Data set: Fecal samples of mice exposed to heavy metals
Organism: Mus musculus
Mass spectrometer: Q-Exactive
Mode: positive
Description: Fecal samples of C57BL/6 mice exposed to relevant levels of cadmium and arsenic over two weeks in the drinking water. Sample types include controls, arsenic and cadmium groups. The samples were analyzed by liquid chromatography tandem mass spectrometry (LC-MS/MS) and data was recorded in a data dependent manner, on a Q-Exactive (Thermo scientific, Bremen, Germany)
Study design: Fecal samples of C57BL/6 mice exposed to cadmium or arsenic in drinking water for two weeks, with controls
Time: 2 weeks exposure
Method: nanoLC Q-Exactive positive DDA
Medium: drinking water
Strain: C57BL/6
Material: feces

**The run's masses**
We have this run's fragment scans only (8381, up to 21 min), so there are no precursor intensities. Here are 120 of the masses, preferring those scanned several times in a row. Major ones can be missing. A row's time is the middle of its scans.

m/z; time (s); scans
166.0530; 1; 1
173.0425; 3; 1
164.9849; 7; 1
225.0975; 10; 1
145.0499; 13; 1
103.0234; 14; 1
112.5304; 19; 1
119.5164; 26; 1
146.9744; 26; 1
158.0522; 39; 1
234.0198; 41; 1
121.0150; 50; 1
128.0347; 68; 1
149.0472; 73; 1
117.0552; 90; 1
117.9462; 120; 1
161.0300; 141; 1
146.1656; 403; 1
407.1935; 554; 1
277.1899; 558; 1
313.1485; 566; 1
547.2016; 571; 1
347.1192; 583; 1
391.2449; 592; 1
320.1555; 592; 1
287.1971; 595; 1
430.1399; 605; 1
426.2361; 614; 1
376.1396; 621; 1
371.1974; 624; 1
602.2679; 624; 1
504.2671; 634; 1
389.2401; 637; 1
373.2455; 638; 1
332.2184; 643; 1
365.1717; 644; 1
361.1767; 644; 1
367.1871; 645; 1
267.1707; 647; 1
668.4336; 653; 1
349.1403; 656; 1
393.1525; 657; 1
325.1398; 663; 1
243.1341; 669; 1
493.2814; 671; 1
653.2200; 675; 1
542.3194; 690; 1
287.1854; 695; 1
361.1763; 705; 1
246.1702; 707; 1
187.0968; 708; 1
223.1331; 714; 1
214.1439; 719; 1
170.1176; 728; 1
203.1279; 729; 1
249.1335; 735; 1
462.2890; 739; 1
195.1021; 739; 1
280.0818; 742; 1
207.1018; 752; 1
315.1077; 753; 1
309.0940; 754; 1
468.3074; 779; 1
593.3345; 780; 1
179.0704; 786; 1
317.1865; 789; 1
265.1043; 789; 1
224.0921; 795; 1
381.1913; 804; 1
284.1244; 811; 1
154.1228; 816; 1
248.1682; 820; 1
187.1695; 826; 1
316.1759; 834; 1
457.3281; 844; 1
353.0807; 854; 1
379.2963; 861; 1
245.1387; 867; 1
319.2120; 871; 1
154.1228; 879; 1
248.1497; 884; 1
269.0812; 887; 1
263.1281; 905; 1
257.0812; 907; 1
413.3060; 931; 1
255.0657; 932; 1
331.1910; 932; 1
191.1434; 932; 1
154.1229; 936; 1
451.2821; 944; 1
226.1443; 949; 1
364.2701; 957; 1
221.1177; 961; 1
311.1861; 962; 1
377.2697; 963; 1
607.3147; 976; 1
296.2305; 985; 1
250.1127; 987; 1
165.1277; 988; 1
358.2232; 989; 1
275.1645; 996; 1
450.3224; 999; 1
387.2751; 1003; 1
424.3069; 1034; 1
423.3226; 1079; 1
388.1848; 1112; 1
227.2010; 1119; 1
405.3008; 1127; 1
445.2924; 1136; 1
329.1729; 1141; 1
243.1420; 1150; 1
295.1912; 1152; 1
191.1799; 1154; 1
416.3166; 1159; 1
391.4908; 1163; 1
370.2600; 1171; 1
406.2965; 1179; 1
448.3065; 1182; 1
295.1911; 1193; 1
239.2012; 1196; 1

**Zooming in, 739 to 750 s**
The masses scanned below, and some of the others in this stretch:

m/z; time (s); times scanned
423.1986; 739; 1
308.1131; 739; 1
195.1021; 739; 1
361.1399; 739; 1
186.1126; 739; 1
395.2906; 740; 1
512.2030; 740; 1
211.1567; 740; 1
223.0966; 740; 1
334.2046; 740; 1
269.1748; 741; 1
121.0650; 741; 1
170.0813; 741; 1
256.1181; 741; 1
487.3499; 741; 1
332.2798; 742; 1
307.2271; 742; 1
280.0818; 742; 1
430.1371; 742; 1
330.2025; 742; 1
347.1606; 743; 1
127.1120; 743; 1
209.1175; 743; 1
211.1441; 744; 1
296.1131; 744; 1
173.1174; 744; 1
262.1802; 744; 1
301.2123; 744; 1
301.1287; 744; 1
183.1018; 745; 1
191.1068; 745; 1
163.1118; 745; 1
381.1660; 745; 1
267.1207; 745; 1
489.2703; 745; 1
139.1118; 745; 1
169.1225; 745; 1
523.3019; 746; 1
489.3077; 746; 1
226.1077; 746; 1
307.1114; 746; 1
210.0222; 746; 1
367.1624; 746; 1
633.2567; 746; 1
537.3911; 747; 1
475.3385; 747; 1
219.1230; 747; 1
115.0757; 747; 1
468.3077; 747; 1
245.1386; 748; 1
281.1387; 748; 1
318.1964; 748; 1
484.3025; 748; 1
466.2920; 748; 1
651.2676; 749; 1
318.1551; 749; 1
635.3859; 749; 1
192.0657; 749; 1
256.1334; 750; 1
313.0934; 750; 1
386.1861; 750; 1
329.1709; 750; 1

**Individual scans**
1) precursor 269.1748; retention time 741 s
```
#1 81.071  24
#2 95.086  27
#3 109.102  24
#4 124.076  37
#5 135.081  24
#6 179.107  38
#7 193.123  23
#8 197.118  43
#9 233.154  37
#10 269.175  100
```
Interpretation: Mass differences fit 2 H2O to 233.154. Low-mass fragments fit 109.102 C8H13+, 95.086 C7H11+, 81.071 C6H9+.

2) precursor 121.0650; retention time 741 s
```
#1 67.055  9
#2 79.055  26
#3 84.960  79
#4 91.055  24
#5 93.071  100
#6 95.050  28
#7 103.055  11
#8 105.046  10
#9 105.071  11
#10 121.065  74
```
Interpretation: Ion formula C8H9O+; adduct and structure open. Confidence 1.00.
Fragment ions:
m/z 121.065 C8H9O+ precursor
m/z 103.055 C8H7+ (H2O lost)
m/z 95.050 C6H7O+ (C2H2 lost)
m/z 93.071 C7H9+ (CO lost)
m/z 91.055 C7H7+ (CH2O lost)
m/z 79.055 C6H7+ (C2H2O lost)
m/z 67.055 C5H7+ (C3H2O lost)

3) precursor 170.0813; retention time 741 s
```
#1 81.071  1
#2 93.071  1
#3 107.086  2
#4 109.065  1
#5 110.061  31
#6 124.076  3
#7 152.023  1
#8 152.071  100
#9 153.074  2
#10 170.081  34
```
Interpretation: Likely formula C8H11NO3 ([M+H]+, ion C8H12NO3+). Confidence 0.86.
Fragment ions:
m/z 170.081 C8H12NO3+ precursor
m/z 152.071 C8H10NO2+ (H2O lost)
m/z 110.061 C6H8NO+ (C2H4O2 lost)

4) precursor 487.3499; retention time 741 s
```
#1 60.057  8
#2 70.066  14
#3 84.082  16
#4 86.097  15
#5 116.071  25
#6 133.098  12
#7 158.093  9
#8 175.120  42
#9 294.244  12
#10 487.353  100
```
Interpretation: Ranked ion formulas (unconfirmed): C24H47N4O6+, score 0.66. Under C24H47N4O6+: fragment formulas: 294.244 C18H32NO2+, 175.120 C6H15N4O2+, 158.093 C6H12N3O2+, 133.098 C5H13N2O2+, 116.071 C5H10NO2+, 86.097 C5H12N+, 84.082 C5H10N+, 70.066 C4H8N+.

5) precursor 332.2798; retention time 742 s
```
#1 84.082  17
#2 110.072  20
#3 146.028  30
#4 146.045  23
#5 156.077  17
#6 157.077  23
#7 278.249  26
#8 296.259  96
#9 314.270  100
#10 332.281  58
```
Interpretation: Tentative composition C18H38NO4+. Confidence 0.90.
Fragment ions:
m/z 332.281 C18H38NO4+ precursor
m/z 314.270 C18H36NO3+ (H2O lost)
m/z 296.259 C18H34NO2+ (2 H2O lost)
m/z 278.249 C18H32NO+ (3 H2O lost)

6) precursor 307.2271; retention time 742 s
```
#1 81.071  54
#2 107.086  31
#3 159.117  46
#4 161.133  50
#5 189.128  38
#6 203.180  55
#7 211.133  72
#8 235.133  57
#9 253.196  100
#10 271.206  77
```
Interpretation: Mass differences fit 2 H2O to 271.206, 3 H2O to 253.196. Low-mass fragments fit 161.133 C12H17+, 159.117 C12H15+, 107.086 C8H11+, 81.071 C6H9+.

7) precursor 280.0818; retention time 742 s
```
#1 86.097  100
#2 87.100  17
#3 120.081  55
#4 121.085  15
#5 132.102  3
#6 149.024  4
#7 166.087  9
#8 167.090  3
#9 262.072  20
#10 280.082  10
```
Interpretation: Level 4: C13H13NO6 | [M+H]+.
Fragment ions:
m/z 280.082 C13H14NO6+ precursor
m/z 262.072 C13H12NO5+ (H2O lost)
m/z 166.087 C9H12NO2+
m/z 120.081 C8H10N+

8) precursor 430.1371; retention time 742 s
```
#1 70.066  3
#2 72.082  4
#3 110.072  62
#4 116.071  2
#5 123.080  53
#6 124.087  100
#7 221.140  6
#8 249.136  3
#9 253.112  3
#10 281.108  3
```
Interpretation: Ranked ion formulas (unconfirmed): C20H24N5O2S2+, score 0.27. Low-mass fragments fit 124.087 C6H10N3+, 110.072 C5H8N3+. Commonly read as 110.072 (histidine immonium), though other structures fit.

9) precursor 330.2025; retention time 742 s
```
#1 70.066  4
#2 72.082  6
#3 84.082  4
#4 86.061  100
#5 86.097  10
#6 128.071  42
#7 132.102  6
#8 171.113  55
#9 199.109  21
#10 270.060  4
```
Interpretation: Ranked ion formulas (unconfirmed): C15H28N3O5+, score 0.33. Low-mass fragments fit 132.102 C6H14NO2+, 128.071 C6H10NO2+, 86.097 C5H12N+, 86.061 C4H8NO+, 72.082 C4H10N+.

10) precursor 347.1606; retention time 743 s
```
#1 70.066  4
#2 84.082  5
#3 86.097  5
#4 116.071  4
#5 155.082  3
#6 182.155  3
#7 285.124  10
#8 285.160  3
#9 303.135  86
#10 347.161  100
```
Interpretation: Tentative composition C18H23N2O5+. The call may need more than this one scan. Confidence 0.62.
Fragment ions:
m/z 347.161 C18H23N2O5+ precursor
m/z 303.135 C16H19N2O4+ (C2H4O lost)
m/z 285.124 C16H17N2O3+ (C2H6O2 lost)
m/z 116.071 C5H10NO2+
m/z 86.097 C5H12N+
m/z 84.082 C5H10N+
m/z 70.066 C4H8N+

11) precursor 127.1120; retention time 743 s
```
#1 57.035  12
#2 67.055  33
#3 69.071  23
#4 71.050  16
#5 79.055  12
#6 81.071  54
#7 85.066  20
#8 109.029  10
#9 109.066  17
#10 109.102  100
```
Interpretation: Likely formula C8H14O ([M+H]+, ion C8H15O+). Confidence 0.87.
Fragment ions:
m/z 109.102 C8H13+ (H2O lost)
m/z 85.066 C5H9O+ (C3H6 lost)
m/z 81.071 C6H9+ (C2H6O lost)
m/z 79.055 C6H7+
m/z 71.050 C4H7O+ (C4H8 lost)
m/z 69.071 C5H9+ (C3H6O lost)
m/z 67.055 C5H7+ (C3H8O lost)
m/z 57.035 C3H5O+ (C5H10 lost)

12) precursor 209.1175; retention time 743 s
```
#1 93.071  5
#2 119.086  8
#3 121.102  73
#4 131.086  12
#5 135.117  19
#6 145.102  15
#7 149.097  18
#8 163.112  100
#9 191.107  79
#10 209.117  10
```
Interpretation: Ion formula C12H17O3+; adduct and structure open. Confidence 1.00.
Fragment ions:
m/z 209.117 C12H17O3+ precursor
m/z 191.107 C12H15O2+ (H2O lost)
m/z 163.112 C11H15O+ (CH2O2 lost)
m/z 149.097 C10H13O+ (C2H4O2 lost)
m/z 145.102 C11H13+ (CH2O2 + H2O lost)
m/z 135.117 C10H15+ (C2H2O3 lost)
m/z 131.086 C10H11+ (C2H6O3 lost)
m/z 121.102 C9H13+ (C3H4O3 lost)
m/z 119.086 C9H11+ (C3H6O3 lost)
m/z 93.071 C7H9+

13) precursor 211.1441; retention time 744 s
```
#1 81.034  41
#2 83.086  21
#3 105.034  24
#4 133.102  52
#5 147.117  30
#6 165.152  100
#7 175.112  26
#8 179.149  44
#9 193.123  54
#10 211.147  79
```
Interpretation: Low-mass fragments fit 133.102 C10H13+, 83.086 C6H11+, 81.034 C5H5O+.

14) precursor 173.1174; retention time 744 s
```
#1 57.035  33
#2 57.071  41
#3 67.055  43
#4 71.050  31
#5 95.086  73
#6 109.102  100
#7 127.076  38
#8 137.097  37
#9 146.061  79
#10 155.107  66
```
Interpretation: Likely formula C9H16O3 ([M+H]+, ion C9H17O3+). Confidence 0.93.
Fragment ions:
m/z 155.107 C9H15O2+ (H2O lost)
m/z 137.097 C9H13O+ (2 H2O lost)
m/z 127.076 C7H11O2+ (C2H6O lost)
m/z 109.102 C8H13+ (CH2O2 + H2O lost)
m/z 95.086 C7H11+ (C2H6O3 lost)
m/z 71.050 C4H7O+
m/z 67.055 C5H7+
m/z 57.071 C4H9+
m/z 57.035 C3H5O+

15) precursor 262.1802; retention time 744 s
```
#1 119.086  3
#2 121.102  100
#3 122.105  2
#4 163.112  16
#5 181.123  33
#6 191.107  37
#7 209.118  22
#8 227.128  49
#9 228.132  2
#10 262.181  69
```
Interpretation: Tentative composition C16H24NO2+. Confidence 0.85.
Fragment ions:
m/z 262.181 C16H24NO2+ precursor
m/z 191.107 C12H15O2+ (C4H9N lost)
m/z 181.123 C11H17O2+ (C5H7N lost)
m/z 163.112 C11H15O+ (C5H9NO lost)
m/z 121.102 C9H13+

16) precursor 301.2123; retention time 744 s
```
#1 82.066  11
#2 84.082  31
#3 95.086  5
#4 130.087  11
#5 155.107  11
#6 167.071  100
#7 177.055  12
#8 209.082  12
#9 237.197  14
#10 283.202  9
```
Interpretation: Tentative composition C15H29N2O4+. Some main peaks are unassigned, so the spectrum may be mixed.

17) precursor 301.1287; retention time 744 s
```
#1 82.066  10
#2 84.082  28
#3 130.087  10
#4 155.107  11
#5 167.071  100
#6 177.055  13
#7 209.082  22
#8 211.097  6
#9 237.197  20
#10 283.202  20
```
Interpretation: Low-mass fragments fit 130.087 C6H12NO2+, 84.082 C5H10N+, 82.066 C5H8N+. Commonly read as 84.082 (lysine or pipecolate immonium), though other structures fit.

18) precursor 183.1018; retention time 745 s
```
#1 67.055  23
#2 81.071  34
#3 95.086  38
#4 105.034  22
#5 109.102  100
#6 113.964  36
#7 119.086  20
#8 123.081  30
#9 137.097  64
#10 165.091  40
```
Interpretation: Ion formula C10H15O3+; adduct and structure open. Confidence 1.00.
Fragment ions:
m/z 165.091 C10H13O2+ (H2O lost)
m/z 137.097 C9H13O+ (CH2O2 lost)
m/z 123.081 C8H11O+ (C2H4O2 lost)
m/z 119.086 C9H11+ (CH2O2 + H2O lost)
m/z 109.102 C8H13+ (C2H2O3 lost)
m/z 105.034 C7H5O+
m/z 95.086 C7H11+ (C3H4O3 lost)
m/z 81.071 C6H9+
m/z 67.055 C5H7+

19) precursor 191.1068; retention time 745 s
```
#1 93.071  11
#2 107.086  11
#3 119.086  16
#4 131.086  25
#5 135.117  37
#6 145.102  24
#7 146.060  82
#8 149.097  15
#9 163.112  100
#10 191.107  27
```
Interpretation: Ion formula C12H15O2+; adduct and structure open. Confidence 0.99.
Fragment ions:
m/z 191.107 C12H15O2+ precursor
m/z 163.112 C11H15O+ (CO lost)
m/z 149.097 C10H13O+ (C2H2O lost)
m/z 145.102 C11H13+ (CH2O2 lost)
m/z 135.117 C10H15+ (C2O2 lost)
m/z 131.086 C10H11+ (C2H4O2 lost)
m/z 119.086 C9H11+ (C3H4O2 lost)
m/z 107.086 C8H11+ (C4H4O2 lost)
m/z 93.071 C7H9+ (C5H6O2 lost)

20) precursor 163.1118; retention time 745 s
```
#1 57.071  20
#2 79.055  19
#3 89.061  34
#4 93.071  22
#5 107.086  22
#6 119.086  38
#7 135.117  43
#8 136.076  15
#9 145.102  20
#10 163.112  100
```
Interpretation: Ion formula C11H15O+; adduct and structure open. Confidence 1.00.
Fragment ions:
m/z 163.112 C11H15O+ precursor
m/z 145.102 C11H13+ (H2O lost)
m/z 135.117 C10H15+ (CO lost)
m/z 119.086 C9H11+ (C2H4O lost)
m/z 107.086 C8H11+ (C3H4O lost)
m/z 93.071 C7H9+ (C4H6O lost)
m/z 79.055 C6H7+ (C5H8O lost)
m/z 57.071 C4H9+

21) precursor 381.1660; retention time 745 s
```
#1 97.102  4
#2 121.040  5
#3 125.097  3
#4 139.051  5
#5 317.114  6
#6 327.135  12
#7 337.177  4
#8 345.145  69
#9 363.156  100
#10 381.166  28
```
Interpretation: Ion C18H25N2O7+; neutral C18H24N2O7, RDBE 8; structure open.
Fragment ions:
m/z 381.166 C18H25N2O7+ precursor
m/z 363.156 C18H23N2O6+ (H2O lost)
m/z 345.145 C18H21N2O5+ (2 H2O lost)
m/z 337.177 C17H25N2O5+ (CO2 lost)
m/z 327.135 C18H19N2O4+ (3 H2O lost)
m/z 317.114 C16H17N2O5+
m/z 139.051 C6H7N2O2+
m/z 121.040 C6H5N2O+

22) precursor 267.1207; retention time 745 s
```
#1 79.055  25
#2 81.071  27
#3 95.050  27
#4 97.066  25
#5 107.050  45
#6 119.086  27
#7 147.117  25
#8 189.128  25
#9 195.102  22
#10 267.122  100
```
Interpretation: Ion formula C12H20NaO5+; adduct and structure open. Another ion of the same compound would help confirm this. Confidence 0.96.
Fragment ions:
m/z 267.122 C12H20NaO5+ precursor
m/z 195.102 C11H15O3+
m/z 147.117 C11H15+
m/z 119.086 C9H11+
m/z 107.050 C7H7O+
m/z 97.066 C6H9O+
m/z 95.050 C6H7O+
m/z 81.071 C6H9+
m/z 79.055 C6H7+

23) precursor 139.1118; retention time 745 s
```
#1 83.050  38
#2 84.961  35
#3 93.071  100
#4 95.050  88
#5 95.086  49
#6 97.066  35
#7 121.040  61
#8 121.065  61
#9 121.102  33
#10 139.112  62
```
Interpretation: Ion formula C9H15O+; adduct and structure open. Confidence 1.00.
Fragment ions:
m/z 139.112 C9H15O+ precursor
m/z 121.102 C9H13+ (H2O lost)
m/z 97.066 C6H9O+ (C3H6 lost)
m/z 95.086 C7H11+ (C2H4O lost)
m/z 95.050 C6H7O+ (C3H8 lost)
m/z 93.071 C7H9+ (C2H6O lost)
m/z 83.050 C5H7O+ (C4H8 lost)

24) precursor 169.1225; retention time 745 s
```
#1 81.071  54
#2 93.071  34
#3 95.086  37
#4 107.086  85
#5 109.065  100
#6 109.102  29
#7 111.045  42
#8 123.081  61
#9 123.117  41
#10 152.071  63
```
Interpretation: Likely formula C10H16O2 ([M+H]+, ion C10H17O2+). Confidence 0.93.
Chance of each structure for C10H16O2 [M+H]+:
11% diosphenol, CC1=C(O)C(=O)C(C(C)C)CC1
5% Geranic acid, CC(C)=CCCC(C)=CC(=O)O
4% Massoia lactone, CCCCCC1CC=CC(=O)O1
80% something else
Fragment ions:
m/z 123.117 C9H15+ (CH2O2 lost)
m/z 123.081 C8H11O+ (C2H6O lost)
m/z 111.045 C6H7O2+ (C4H10 lost)
m/z 109.102 C8H13+ (C2H4O2 lost)
m/z 109.065 C7H9O+ (C3H8O lost)
m/z 107.086 C8H11+ (C2H6O2 lost)
m/z 95.086 C7H11+ (C3H6O2 lost)
m/z 93.071 C7H9+ (C3H8O2 lost)
m/z 81.071 C6H9+ (C4H8O2 lost)

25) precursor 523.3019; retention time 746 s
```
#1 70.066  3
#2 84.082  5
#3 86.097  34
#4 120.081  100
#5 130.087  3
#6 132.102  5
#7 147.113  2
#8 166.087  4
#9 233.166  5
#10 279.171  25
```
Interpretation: Low-mass fragments fit 132.102 C6H14NO2+, 120.081 C8H10N+, 86.097 C5H12N+. Commonly read as 120.081 (phenylalanine immonium), 86.097 (leucine or isoleucine immonium), though other structures fit.

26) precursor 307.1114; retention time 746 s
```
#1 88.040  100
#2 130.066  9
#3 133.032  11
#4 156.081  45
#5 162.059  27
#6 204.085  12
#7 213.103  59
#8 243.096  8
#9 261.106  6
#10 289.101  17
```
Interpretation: Tentative composition C15H19N2O3S+. Confidence 0.56.
Fragment ions:
m/z 289.101 C15H17N2O2S+ (H2O lost)
m/z 243.096 C14H15N2S+ (CH2O2 + H2O lost)
m/z 213.103 C13H13N2O+ (C2H6O2S lost)
m/z 204.085 C12H14NS+
m/z 162.059 C6H12NO2S+
m/z 156.081 C11H10N+
m/z 133.032 C5H9O2S+
m/z 130.066 C9H8N+
m/z 88.040 C3H6NO2+

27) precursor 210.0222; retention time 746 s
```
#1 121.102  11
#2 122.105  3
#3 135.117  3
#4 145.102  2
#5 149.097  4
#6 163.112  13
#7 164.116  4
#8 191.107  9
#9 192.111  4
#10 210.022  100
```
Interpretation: Unassigned.

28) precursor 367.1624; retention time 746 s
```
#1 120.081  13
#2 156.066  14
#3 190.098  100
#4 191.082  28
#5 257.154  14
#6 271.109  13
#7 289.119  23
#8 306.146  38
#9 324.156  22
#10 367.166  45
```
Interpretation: Tentative composition C16H23N4O6+. A better scan would help confirm this. Confidence 0.77.
Fragment ions:
m/z 367.166 C16H23N4O6+ precursor
m/z 324.156 C15H22N3O5+ (HNCO lost)
m/z 306.146 C15H20N3O4+ (CH3NO2 lost)
m/z 289.119 C15H17N2O4+ (CH6N2O2 lost)
m/z 271.109 C15H15N2O3+
m/z 257.154 C15H19N3O+•
m/z 191.082 C10H11N2O2+
m/z 190.098 C10H12N3O+
m/z 156.066 C7H10NO3+
m/z 120.081 C8H10N+

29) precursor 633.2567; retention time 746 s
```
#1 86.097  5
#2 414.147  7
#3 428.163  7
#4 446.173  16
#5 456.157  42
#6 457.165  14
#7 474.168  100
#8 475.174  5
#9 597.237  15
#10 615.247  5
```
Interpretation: Likely formula C33H36N4O9 ([M+H]+, ion C33H37N4O9+). Confidence 0.79.
Fragment ions:
m/z 615.247 C33H35N4O8+ (H2O lost)
m/z 597.237 C33H33N4O7+ (2 H2O lost)
m/z 475.174 C23H27N2O9+
m/z 474.168 C26H24N3O6+
m/z 457.165 C23H25N2O8+
m/z 456.157 C26H22N3O5+
m/z 446.173 C25H24N3O5+
m/z 428.163 C25H22N3O4+
m/z 414.147 C24H20N3O4+
m/z 86.097 C5H12N+

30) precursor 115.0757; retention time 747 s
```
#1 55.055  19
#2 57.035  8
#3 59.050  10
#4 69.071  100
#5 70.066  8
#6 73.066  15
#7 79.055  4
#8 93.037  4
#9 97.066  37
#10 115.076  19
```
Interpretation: Likely formula C6H10O2 ([M+H]+, ion C6H11O2+). Confidence 0.99. Likely class: Lactones.
Fragment ions:
m/z 115.076 C6H11O2+ precursor
m/z 97.066 C6H9O+ (H2O lost)
m/z 73.066 C4H9O+ (C2H2O lost)
m/z 69.071 C5H9+ (CH2O2 lost)
m/z 59.050 C3H7O+ (C3H4O lost)
m/z 57.035 C3H5O+ (C3H6O lost)
m/z 55.055 C4H7+ (C2H4O2 lost)

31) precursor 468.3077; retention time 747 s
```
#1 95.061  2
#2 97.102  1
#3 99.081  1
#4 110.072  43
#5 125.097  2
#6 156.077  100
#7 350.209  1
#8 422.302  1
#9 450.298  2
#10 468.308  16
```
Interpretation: Ion formula C24H42N3O6+; adduct and structure open. Confidence 1.00. Likely class: Carboxylic acids and derivatives.
Fragment ions:
m/z 468.308 C24H42N3O6+ precursor
m/z 156.077 C6H10N3O2+
m/z 110.072 C5H8N3+

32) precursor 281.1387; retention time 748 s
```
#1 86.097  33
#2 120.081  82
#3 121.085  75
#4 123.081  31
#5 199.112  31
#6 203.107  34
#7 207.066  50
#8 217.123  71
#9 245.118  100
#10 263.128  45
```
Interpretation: Mass differences fit H2O to 263.128, 2 H2O to 245.118, CH2O2 + H2O to 217.123. Low-mass fragments fit 123.081 C8H11O+, 120.081 C8H10N+, 86.097 C5H12N+. Commonly read as 120.081 (phenylalanine immonium), 86.097 (leucine or isoleucine immonium), though other structures fit.

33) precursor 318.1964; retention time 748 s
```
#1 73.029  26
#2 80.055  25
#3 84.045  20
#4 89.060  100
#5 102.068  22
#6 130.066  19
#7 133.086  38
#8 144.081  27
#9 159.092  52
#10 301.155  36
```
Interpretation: Low-mass fragments fit 159.092 C10H11N2+, 144.081 C10H10N+, 130.066 C9H8N+, 89.060 C4H9O2+, 84.045 C4H6NO+, 73.029 C3H5O2+. Commonly read as 159.092 (tryptophan immonium), 130.066 (indole methylene), 89.060 (polyethylene glycol unit), though other structures fit.

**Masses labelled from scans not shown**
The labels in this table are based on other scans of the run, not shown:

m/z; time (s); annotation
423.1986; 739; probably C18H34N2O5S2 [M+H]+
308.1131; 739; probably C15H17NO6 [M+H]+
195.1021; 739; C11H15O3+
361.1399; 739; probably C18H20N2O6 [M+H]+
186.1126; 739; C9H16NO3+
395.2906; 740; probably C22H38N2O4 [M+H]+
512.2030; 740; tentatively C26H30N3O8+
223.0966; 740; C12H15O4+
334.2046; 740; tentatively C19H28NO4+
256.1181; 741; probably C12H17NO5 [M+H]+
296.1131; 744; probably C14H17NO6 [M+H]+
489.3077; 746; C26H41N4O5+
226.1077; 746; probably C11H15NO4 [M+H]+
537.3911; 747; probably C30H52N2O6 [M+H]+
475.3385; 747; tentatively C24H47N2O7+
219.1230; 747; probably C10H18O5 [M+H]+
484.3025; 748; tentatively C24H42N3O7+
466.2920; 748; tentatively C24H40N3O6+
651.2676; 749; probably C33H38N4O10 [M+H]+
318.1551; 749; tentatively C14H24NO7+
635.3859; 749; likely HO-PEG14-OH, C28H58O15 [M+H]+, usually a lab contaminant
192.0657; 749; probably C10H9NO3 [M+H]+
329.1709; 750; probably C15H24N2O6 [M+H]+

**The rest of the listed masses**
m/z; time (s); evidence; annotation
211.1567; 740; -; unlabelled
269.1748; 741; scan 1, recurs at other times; unlabelled (perhaps background, or a peak's tail)
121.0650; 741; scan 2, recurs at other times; C8H9O+ (perhaps background, or a peak's tail)
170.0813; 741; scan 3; probably C8H11NO3 [M+H]+
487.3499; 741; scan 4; unlabelled
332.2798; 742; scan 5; tentatively C18H38NO4+
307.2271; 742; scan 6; unlabelled
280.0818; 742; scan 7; probably C13H13NO6 [M+H]+
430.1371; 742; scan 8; unlabelled
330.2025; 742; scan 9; unlabelled
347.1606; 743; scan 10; tentatively C18H23N2O5+
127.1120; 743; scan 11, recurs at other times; probably C8H14O [M+H]+ (perhaps background, or a peak's tail)
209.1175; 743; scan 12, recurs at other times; C12H17O3+ (perhaps background, or a peak's tail)
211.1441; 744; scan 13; unlabelled
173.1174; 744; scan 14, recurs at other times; probably C9H16O3 [M+H]+ (perhaps background, or a peak's tail)
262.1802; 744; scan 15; tentatively C16H24NO2+
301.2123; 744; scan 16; tentatively C15H29N2O4+ (the spectrum may be mixed)
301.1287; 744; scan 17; unlabelled
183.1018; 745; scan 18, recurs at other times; C10H15O3+ (perhaps background, or a peak's tail)
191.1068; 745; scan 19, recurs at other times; C12H15O2+ (perhaps background, or a peak's tail)
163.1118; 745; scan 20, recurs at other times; C11H15O+ (perhaps background, or a peak's tail)
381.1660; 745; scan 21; C18H25N2O7+
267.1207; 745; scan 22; probably C12H20NaO5+
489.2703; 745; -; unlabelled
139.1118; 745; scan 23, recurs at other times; C9H15O+ (perhaps background, or a peak's tail)
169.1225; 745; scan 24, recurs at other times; probably C10H16O2 [M+H]+ (perhaps background, or a peak's tail)
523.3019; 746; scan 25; unlabelled
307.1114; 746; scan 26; tentatively C15H19N2O3S+
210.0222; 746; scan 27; unlabelled
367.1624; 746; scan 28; tentatively C16H23N4O6+
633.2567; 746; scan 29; probably C33H36N4O9 [M+H]+
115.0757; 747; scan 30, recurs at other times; probably C6H10O2 [M+H]+ (perhaps background, or a peak's tail)
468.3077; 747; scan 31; C24H42N3O6+
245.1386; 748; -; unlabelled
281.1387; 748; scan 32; unlabelled
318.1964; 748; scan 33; unlabelled
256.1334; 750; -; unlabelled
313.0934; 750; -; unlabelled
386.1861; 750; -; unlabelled